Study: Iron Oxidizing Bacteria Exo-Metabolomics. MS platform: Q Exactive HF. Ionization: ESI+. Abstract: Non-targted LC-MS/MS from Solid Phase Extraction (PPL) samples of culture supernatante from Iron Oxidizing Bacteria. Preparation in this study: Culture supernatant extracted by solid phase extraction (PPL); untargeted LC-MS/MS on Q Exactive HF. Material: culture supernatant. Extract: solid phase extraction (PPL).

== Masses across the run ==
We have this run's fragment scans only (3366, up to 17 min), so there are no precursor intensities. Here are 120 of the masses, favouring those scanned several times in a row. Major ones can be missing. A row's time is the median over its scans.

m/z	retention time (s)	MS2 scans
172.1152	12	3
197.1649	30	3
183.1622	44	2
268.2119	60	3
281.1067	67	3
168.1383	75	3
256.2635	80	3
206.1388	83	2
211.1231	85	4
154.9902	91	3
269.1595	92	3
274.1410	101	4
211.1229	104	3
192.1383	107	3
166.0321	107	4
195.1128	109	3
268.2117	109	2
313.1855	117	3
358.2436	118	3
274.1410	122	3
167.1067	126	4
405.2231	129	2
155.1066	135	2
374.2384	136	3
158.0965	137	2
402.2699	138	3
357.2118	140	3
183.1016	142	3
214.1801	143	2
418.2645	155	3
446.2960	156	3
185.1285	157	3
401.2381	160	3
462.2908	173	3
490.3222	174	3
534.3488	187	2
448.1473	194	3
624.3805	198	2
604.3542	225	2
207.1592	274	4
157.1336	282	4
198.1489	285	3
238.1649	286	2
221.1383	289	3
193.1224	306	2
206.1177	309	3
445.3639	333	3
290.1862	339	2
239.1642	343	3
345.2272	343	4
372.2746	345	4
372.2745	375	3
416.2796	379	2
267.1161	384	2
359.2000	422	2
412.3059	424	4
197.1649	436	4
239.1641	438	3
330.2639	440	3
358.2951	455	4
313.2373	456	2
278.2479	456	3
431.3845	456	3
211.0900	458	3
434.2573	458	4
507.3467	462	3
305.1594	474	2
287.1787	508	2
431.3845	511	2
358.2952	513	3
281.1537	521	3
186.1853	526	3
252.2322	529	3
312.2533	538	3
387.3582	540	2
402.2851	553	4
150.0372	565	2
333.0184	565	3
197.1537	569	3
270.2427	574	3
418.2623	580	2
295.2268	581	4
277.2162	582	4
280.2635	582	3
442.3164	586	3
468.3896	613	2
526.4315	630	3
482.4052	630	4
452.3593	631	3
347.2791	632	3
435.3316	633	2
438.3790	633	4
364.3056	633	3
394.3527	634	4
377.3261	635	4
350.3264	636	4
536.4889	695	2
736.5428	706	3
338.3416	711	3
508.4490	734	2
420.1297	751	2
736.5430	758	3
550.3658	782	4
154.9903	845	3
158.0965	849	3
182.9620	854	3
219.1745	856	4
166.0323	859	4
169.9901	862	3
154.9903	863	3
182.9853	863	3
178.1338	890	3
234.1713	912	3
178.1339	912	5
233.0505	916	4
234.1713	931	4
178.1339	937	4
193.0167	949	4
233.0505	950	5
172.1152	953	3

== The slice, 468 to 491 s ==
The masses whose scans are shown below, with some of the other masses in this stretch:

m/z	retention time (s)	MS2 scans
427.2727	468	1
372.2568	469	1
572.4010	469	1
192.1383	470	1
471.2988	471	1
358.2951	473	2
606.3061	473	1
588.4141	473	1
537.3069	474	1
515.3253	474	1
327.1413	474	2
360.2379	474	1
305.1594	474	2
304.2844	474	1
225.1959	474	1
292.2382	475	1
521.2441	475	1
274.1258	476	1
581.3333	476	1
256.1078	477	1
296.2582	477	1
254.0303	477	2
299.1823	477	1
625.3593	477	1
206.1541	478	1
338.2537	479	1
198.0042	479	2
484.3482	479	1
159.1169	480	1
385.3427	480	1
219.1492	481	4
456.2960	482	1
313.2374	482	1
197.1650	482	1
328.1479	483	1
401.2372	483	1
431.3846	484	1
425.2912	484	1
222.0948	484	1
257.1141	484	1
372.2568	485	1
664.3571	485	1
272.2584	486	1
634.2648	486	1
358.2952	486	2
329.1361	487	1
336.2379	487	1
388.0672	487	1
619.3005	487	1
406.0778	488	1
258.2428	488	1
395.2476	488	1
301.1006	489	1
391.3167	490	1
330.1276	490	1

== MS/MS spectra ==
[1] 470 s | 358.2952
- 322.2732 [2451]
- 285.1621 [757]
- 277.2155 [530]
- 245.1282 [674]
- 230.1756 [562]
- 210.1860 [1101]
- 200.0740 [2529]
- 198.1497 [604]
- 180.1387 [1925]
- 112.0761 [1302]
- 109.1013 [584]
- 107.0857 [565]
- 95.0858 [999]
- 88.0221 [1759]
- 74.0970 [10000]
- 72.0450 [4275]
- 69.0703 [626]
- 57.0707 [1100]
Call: Composition C20H40NO4+; not identified further. Confidence 0.90.
Assigned peaks:
- m/z 57.0707 C4H9+
- m/z 69.0703 C5H9+
- m/z 72.0450 C3H6NO+
- m/z 74.0970 C4H12N+
- m/z 95.0858 C7H11+
- m/z 107.0857 C8H11+
- m/z 109.1013 C8H13+
- m/z 112.0761 C6H10NO+
- m/z 180.1387 C11H18NO+
- m/z 198.1497 C11H20NO2+
- m/z 210.1860 C13H24NO+
- m/z 230.1756 C12H24NO3+

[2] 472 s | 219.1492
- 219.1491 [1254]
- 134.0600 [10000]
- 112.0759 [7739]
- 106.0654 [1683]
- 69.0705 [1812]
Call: Ion C13H19N2O+, likely [M+H]+ of C13H18N2O; structure open. Confidence 0.96.
Candidates for C13H18N2O [M+H]+, with the chance of each:
- N-methyl-N-phenylpiperidine-1-carboxamide, CN(C(=O)N1CCCCC1)c1ccccc1: 16%
- something else: 84%
Assigned peaks:
- m/z 69.0705 C5H9+
- m/z 106.0654 C7H8N+
- m/z 112.0759 C6H10NO+
- m/z 134.0600 C8H8NO+ (C5H11N lost)
- m/z 219.1491 precursor

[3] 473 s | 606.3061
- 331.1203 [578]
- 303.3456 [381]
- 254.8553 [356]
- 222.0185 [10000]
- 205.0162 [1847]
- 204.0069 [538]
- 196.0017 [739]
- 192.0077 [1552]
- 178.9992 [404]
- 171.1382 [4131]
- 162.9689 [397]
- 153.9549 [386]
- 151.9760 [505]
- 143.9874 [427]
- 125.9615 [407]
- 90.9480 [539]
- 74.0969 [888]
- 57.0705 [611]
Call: Small ions: 171.1382 C10H19O2+, 74.0969 C4H12N+.

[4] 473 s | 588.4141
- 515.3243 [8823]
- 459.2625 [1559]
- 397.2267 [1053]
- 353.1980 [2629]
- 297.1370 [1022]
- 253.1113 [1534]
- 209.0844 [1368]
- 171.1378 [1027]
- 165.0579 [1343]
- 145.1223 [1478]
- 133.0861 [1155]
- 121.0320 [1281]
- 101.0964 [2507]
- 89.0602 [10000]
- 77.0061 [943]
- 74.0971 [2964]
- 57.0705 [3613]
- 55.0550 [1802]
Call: Small ions: 145.1223 C8H17O2+, 133.0861 C6H13O3+, 101.0964 C6H13O+, 89.0602 C4H9O2+, 74.0971 C4H12N+, 57.0705 C4H9+. Often a marker: 89.0602 (polyethylene glycol unit); isomers are possible.

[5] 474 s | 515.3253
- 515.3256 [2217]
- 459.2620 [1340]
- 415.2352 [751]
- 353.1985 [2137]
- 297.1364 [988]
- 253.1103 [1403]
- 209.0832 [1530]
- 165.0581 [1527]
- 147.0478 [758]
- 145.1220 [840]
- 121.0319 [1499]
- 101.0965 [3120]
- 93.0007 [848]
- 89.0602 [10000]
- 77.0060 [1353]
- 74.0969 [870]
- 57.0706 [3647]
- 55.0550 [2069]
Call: Small ions: 101.0965 C6H13O+, 89.0602 C4H9O2+, 74.0969 C4H12N+. Often a marker: 89.0602 (polyethylene glycol unit); isomers are possible.

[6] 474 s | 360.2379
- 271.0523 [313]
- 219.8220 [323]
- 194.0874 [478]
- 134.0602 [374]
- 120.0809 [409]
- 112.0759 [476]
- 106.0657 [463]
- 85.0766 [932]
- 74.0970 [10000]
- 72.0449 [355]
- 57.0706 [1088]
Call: Ion formula probably C18H34NO6+. Confidence 0.54.
Assigned peaks:
- m/z 57.0706 C4H9+
- m/z 74.0970 C4H12N+
- m/z 106.0657 C7H8N+
- m/z 112.0759 C6H10NO+
- m/z 120.0809 C8H10N+

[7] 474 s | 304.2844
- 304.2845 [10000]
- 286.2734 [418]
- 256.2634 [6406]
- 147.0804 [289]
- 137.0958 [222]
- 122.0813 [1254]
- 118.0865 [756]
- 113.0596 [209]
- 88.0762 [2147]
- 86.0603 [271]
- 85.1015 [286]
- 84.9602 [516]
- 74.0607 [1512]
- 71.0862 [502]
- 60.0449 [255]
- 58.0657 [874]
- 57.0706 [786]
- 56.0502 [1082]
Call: Tentatively N,N-bis(2-hydroxyethyl)tridecan-1-amine oxide, CCCCCCCCCCCCC[N+]([O-])(CCO)CCO or a related isomer (C17H37NO3, [M+H]+). Confidence 0.55.
Assigned peaks:
- m/z 56.0502 C3H6N+
- m/z 57.0706 C4H9+
- m/z 58.0657 C3H8N+
- m/z 71.0862 C5H11+
- m/z 74.0607 C3H8NO+
- m/z 85.1015 C6H13+
- m/z 86.0603 C4H8NO+
- m/z 88.0762 C4H10NO+
- m/z 118.0865 C5H12NO2+
- m/z 122.0813 C4H12NO3+
- m/z 256.2634 C16H34NO+ (CH4O2 lost)
- m/z 304.2845 precursor

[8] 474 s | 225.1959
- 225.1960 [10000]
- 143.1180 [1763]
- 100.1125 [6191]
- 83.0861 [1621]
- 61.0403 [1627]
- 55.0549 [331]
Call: Dicyclohexylurea, O=C(NC1CCCCC1)NC1CCCCC1; C13H24N2O, [M+H]+. No standard was run. Confidence 1.00.
Candidates for C13H24N2O [M+H]+, with the chance of each:
- Dicyclohexylurea, O=C(NC1CCCCC1)NC1CCCCC1: 100%
- something else: 0%
Assigned peaks:
- m/z 55.0549 C4H7+
- m/z 83.0861 C6H11+
- m/z 100.1125 C6H14N+
- m/z 143.1180 C7H15N2O+ (C6H10 lost)
- m/z 225.1960 precursor

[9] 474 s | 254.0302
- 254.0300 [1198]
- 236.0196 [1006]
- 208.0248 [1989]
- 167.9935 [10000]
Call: [M+H]+ of C11H11NO2S2; best candidate, uncertain: 2-(1,3-benzothiazol-2-ylsulfanyl)-2-methylpropanoic acid, CC(C)(Sc1nc2ccccc2s1)C(=O)O. Confidence 0.69.
Candidates for C11H11NO2S2 [M+H]+, with the chance of each:
- 2-(1,3-benzothiazol-2-ylsulfanyl)-2-methylpropanoic acid, CC(C)(Sc1nc2ccccc2s1)C(=O)O: 69%
- something else: 31%
Assigned peaks:
- m/z 167.9935 C7H6NS2+ (C4H6O2 lost)
- m/z 208.0248 C10H10NS2+ (CH2O2 lost)
- m/z 236.0196 C11H10NOS2+ (H2O lost)
- m/z 254.0300 precursor

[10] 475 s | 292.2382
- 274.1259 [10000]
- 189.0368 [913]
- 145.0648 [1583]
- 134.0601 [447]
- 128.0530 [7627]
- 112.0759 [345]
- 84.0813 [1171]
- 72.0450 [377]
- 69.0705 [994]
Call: Small ions: 84.0813 C5H10N+, 69.0705 C5H9+.

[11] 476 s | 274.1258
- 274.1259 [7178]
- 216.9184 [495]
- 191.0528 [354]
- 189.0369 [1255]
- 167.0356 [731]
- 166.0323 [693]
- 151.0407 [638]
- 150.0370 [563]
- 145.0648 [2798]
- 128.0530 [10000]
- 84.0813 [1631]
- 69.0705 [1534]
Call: The ion is best explained as C16H20NOS+.
Assigned peaks:
- m/z 69.0705 C5H9+
- m/z 84.0813 C5H10N+
- m/z 128.0530 C6H10NS+
- m/z 145.0648 C10H9O+
- m/z 150.0370 C8H8NS+
- m/z 166.0323 C8H8NOS+
- m/z 189.0369 C11H9OS+ (C5H11N lost)
- m/z 274.1259 precursor

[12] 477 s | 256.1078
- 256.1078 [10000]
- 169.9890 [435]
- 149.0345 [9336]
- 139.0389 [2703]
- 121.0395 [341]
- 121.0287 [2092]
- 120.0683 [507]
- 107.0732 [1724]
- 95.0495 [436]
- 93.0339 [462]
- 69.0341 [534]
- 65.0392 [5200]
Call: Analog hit: a known compound | CN(C)c1ccc(N=Nc2ccc(C(=O)O)cc2)cc1 | [M+H]+ | delta -14.0157 | -CH2. (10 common, 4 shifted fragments) That gives C14H13N3O2 ([M+H]+). The link is tentative.
Assigned peaks:
- m/z 65.0392 C5H5+
- m/z 93.0339 C6H5O+
- m/z 95.0495 C6H7O+
- m/z 107.0732 C7H9N+•
- m/z 121.0287 C7H5O2+
- m/z 121.0395 C6H5N2O+
- m/z 139.0389 C5H5N3O2+•
- m/z 149.0345 C7H5N2O2+
- m/z 256.1078 precursor

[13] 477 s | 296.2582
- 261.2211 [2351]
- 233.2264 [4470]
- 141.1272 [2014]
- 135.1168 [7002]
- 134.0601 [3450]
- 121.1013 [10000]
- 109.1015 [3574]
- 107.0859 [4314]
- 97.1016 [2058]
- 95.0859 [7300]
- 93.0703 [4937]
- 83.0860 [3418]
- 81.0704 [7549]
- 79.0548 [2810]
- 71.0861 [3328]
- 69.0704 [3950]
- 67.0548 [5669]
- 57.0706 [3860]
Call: Composition C18H34NO2+; not identified further. Confidence 1.00.
Assigned peaks:
- m/z 57.0706 C4H9+
- m/z 67.0548 C5H7+
- m/z 69.0704 C5H9+
- m/z 71.0861 C5H11+
- m/z 79.0548 C6H7+
- m/z 81.0704 C6H9+
- m/z 83.0860 C6H11+
- m/z 93.0703 C7H9+
- m/z 95.0859 C7H11+
- m/z 97.1016 C7H13+
- m/z 107.0859 C8H11+
- m/z 109.1015 C8H13+
- m/z 121.1013 C9H13+
- m/z 135.1168 C10H15+
- m/z 141.1272 C9H17O+
- m/z 233.2264 C17H29+ (CH5NO2 lost)
- m/z 261.2211 C18H29O+ (H2O + NH3 lost)

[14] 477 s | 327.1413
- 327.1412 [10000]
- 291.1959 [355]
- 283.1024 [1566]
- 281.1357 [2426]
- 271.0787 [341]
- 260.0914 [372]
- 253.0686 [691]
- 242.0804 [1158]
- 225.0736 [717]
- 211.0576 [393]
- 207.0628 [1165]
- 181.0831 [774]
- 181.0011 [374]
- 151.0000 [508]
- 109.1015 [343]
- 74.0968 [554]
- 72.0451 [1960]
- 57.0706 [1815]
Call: Composition C14H24NaO7+; not identified further. This ion alone may not settle the call.

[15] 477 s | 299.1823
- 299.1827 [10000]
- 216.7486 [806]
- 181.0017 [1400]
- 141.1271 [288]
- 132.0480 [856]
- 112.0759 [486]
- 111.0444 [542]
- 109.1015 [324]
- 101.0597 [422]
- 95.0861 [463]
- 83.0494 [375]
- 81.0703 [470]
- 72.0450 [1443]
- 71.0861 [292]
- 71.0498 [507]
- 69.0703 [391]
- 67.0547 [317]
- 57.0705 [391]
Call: Small ions: 109.1015 C8H13+, 101.0597 C5H9O2+, 95.0861 C7H11+, 83.0494 C5H7O+, 81.0703 C6H9+, 72.0450 C3H6NO+, 71.0861 C5H11+, 71.0498 C4H7O+, 69.0703 C5H9+, 67.0547 C5H7+, 57.0705 C4H9+.

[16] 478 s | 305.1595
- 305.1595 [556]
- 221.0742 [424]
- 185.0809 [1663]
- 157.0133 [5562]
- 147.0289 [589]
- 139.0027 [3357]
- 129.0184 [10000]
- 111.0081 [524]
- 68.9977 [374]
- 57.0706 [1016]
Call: Tentatively 5-butoxy-3-butoxycarbonyl-3-hydroxy-5-oxopentanoic acid, CCCCOC(=O)CC(O)(CC(=O)O)C(=O)OCCCC or a related isomer (C14H24O7, [M+H]+). Confidence 0.52. Class: Carboxylic acids and derivatives.
Candidates for C14H24O7 [M+H]+, with the chance of each:
- 5-butoxy-3-butoxycarbonyl-3-hydroxy-5-oxopentanoic acid, CCCCOC(=O)CC(O)(CC(=O)O)C(=O)OCCCC: 36%
- 1,3-Dibutyl citrate, CCCCOC(=O)CC(O)(CC(=O)OCCCC)C(=O)O: 22%
- CCCCOC(=O)CC(O)(CC(=O)OCC)C(=O)OCC: 3%
- something else: 39%
Assigned peaks:
- m/z 57.0706 C4H9+
- m/z 111.0081 C5H3O3+
- m/z 129.0184 C5H5O4+
- m/z 147.0289 C5H7O5+
- m/z 157.0133 C6H5O5+
- m/z 185.0809 C9H13O4+
- m/z 305.1595 precursor

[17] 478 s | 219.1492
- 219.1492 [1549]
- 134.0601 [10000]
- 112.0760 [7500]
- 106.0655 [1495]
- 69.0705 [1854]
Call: Ion C13H19N2O+, likely [M+H]+ of C13H18N2O; structure open. Confidence 0.96.
Candidates for C13H18N2O [M+H]+, with the chance of each:
- N-methyl-N-phenylpiperidine-1-carboxamide, CN(C(=O)N1CCCCC1)c1ccccc1: 16%
- something else: 84%
Assigned peaks:
- m/z 69.0705 C5H9+
- m/z 106.0655 C7H8N+
- m/z 112.0760 C6H10NO+
- m/z 134.0601 C8H8NO+ (C5H11N lost)
- m/z 219.1492 precursor

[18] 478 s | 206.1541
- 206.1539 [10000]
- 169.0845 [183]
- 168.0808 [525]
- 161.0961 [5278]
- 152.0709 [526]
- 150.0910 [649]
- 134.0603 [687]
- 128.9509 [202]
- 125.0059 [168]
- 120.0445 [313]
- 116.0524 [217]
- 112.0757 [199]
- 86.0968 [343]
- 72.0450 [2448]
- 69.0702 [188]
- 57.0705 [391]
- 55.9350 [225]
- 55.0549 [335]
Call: Ion C13H20NO+, likely [M+H]+ of C13H19NO; structure open. Confidence 0.99. Class: Benzene and substituted derivatives.
Assigned peaks:
- m/z 55.0549 C4H7+
- m/z 57.0705 C4H9+
- m/z 72.0450 C3H6NO+
- m/z 86.0968 C5H12N+
- m/z 120.0445 C7H6NO+ (C6H14 lost)
- m/z 134.0603 C8H8NO+ (C5H12 lost)
- m/z 150.0910 C9H12NO+ (C4H8 lost)
- m/z 161.0961 C11H13O+ (C2H7N lost)
- m/z 206.1539 precursor

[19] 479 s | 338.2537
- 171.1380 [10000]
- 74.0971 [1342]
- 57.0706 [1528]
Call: Ion C16H36NO6+, likely [M+NH4]+ of C16H32O6; structure open. Confidence 0.99.
Candidates for C16H32O6 [M+NH4]+, with the chance of each:
- CCCCC(CC)C(=O)OCCOCCOCCOCCO: 7%
- 2-[2-[2-(2-hydroxyethoxy)ethoxy]ethoxy]ethyl octanoate, CCCCCCCC(=O)OCCOCCOCCOCCO: 3%
- CCCC(CCC)C(=O)OCCOCCOCCOCCO (in silico): 3%
- something else: 87%
Assigned peaks:
- m/z 57.0706 C4H9+
- m/z 171.1380 C10H19O2+

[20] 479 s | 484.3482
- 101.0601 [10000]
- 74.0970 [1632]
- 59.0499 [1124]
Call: Ion C23H50NO9+, likely [M+NH4]+ of C23H46O9; structure open. Confidence 0.96.
Candidates for C23H46O9 [M+NH4]+, with the chance of each:
- CC(=O)OC(C)COC(C)COC(C)COC(C)COC(C)COC(C)COC(C)CO (in silico): 10%
- CC(=O)OCC(C)OCC(C)OCC(C)OCC(C)OCC(C)OCC(C)OCC(C)O (in silico): 9%
- something else: 81%
Assigned peaks:
- m/z 59.0499 C3H7O+
- m/z 101.0601 C5H9O2+

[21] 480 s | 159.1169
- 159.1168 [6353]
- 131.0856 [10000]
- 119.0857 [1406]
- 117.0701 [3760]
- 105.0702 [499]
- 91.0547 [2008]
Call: Composition C12H15+; not identified further. May be an in-source fragment. Confidence 0.99.
Assigned peaks:
- m/z 91.0547 C7H7+ (C5H8 lost)
- m/z 105.0702 C8H9+ (C4H6 lost)
- m/z 117.0701 C9H9+ (C3H6 lost)
- m/z 119.0857 C9H11+ (C3H4 lost)
- m/z 131.0856 C10H11+ (C2H4 lost)
- m/z 159.1168 precursor

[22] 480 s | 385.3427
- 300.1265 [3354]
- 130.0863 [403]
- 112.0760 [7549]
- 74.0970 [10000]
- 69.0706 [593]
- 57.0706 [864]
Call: Small ions: 112.0760 C6H10NO+, 74.0970 C4H12N+.

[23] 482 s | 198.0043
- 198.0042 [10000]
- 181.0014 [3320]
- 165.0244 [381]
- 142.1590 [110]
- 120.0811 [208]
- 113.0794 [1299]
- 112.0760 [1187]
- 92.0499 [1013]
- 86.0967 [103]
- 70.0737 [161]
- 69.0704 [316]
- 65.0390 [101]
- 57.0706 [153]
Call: Unassigned.

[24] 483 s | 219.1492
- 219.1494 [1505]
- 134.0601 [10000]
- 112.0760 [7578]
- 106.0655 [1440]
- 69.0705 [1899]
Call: Ion C13H19N2O+, likely [M+H]+ of C13H18N2O; structure open. Confidence 0.96.
Candidates for C13H18N2O [M+H]+, with the chance of each:
- N-methyl-N-phenylpiperidine-1-carboxamide, CN(C(=O)N1CCCCC1)c1ccccc1: 16%
- something else: 84%
Assigned peaks:
- m/z 69.0705 C5H9+
- m/z 106.0655 C7H8N+
- m/z 112.0760 C6H10NO+
- m/z 134.0601 C8H8NO+ (C5H11N lost)
- m/z 219.1494 precursor

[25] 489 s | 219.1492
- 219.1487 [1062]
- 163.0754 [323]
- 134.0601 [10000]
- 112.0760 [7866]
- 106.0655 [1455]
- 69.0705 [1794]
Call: Ion C13H19N2O+, likely [M+H]+ of C13H18N2O; structure open. Confidence 0.96.
Candidates for C13H18N2O [M+H]+, with the chance of each:
- N-methyl-N-phenylpiperidine-1-carboxamide, CN(C(=O)N1CCCCC1)c1ccccc1: 16%
- something else: 84%
Assigned peaks:
- m/z 69.0705 C5H9+
- m/z 106.0655 C7H8N+
- m/z 112.0760 C6H10NO+
- m/z 134.0601 C8H8NO+ (C5H11N lost)
- m/z 219.1487 precursor

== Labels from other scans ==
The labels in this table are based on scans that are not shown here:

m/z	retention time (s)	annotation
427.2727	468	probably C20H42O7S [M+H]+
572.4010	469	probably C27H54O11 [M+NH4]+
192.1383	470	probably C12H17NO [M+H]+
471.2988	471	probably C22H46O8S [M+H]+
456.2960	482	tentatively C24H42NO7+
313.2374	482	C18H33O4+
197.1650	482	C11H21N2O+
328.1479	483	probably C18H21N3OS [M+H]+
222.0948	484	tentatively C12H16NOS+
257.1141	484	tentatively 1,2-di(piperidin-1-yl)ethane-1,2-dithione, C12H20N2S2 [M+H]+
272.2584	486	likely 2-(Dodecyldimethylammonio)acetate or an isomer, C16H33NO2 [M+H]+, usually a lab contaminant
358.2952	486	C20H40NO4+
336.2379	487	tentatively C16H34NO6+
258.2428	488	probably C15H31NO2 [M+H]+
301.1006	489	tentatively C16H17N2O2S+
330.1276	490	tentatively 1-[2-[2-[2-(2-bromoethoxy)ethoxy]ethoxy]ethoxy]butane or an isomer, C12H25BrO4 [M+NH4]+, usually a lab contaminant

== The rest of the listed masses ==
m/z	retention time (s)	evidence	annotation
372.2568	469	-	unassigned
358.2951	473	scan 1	C20H40NO4+
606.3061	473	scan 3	unassigned
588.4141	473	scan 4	unassigned
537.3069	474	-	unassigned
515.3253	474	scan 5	unassigned
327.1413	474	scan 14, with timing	probably [M+Na]+ of the molecule that gives 305.1594 (C14H24O7)
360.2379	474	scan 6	tentatively C18H34NO6+
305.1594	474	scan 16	tentatively 5-butoxy-3-butoxycarbonyl-3-hydroxy-5-oxopentanoic acid or an isomer, C14H24O7 [M+H]+
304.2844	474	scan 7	tentatively N,N-bis(2-hydroxyethyl)tridecan-1-amine oxide or an isomer, C17H37NO3 [M+H]+, usually a lab contaminant
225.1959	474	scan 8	Dicyclohexylurea, C13H24N2O [M+H]+, usually a lab contaminant
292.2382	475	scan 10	unassigned
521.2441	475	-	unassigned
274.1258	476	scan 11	C16H20NOS+
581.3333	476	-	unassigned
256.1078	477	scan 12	probably C14H13N3O2 [M+H]+
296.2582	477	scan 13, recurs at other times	C18H34NO2+ (perhaps background, or a peak's tail)
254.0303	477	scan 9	tentatively 2-(1,3-benzothiazol-2-ylsulfanyl)-2-methylpropanoic acid, C11H11NO2S2 [M+H]+
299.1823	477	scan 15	unassigned
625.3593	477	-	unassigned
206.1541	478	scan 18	probably C13H19NO [M+H]+
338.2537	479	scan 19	probably C16H32O6 [M+NH4]+
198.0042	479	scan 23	unassigned
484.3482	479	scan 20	probably C23H46O9 [M+NH4]+
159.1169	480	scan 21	C12H15+
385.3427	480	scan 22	unassigned
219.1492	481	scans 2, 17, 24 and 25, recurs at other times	probably C13H18N2O [M+H]+ (perhaps background, or a peak's tail)
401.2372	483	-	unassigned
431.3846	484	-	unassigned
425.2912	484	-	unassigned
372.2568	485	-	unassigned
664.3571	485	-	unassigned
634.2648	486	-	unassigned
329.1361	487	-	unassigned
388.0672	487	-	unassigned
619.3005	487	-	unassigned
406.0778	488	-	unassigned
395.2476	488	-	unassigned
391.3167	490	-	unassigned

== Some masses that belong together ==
- At 474 s, 2 masses probably come from one molecule, tentatively 5-butoxy-3-butoxycarbonyl-3-hydroxy-5-oxopentanoic acid or an isomer (C14H24O7): 305.1594 [M+H]+ and 327.1413 [M+Na]+.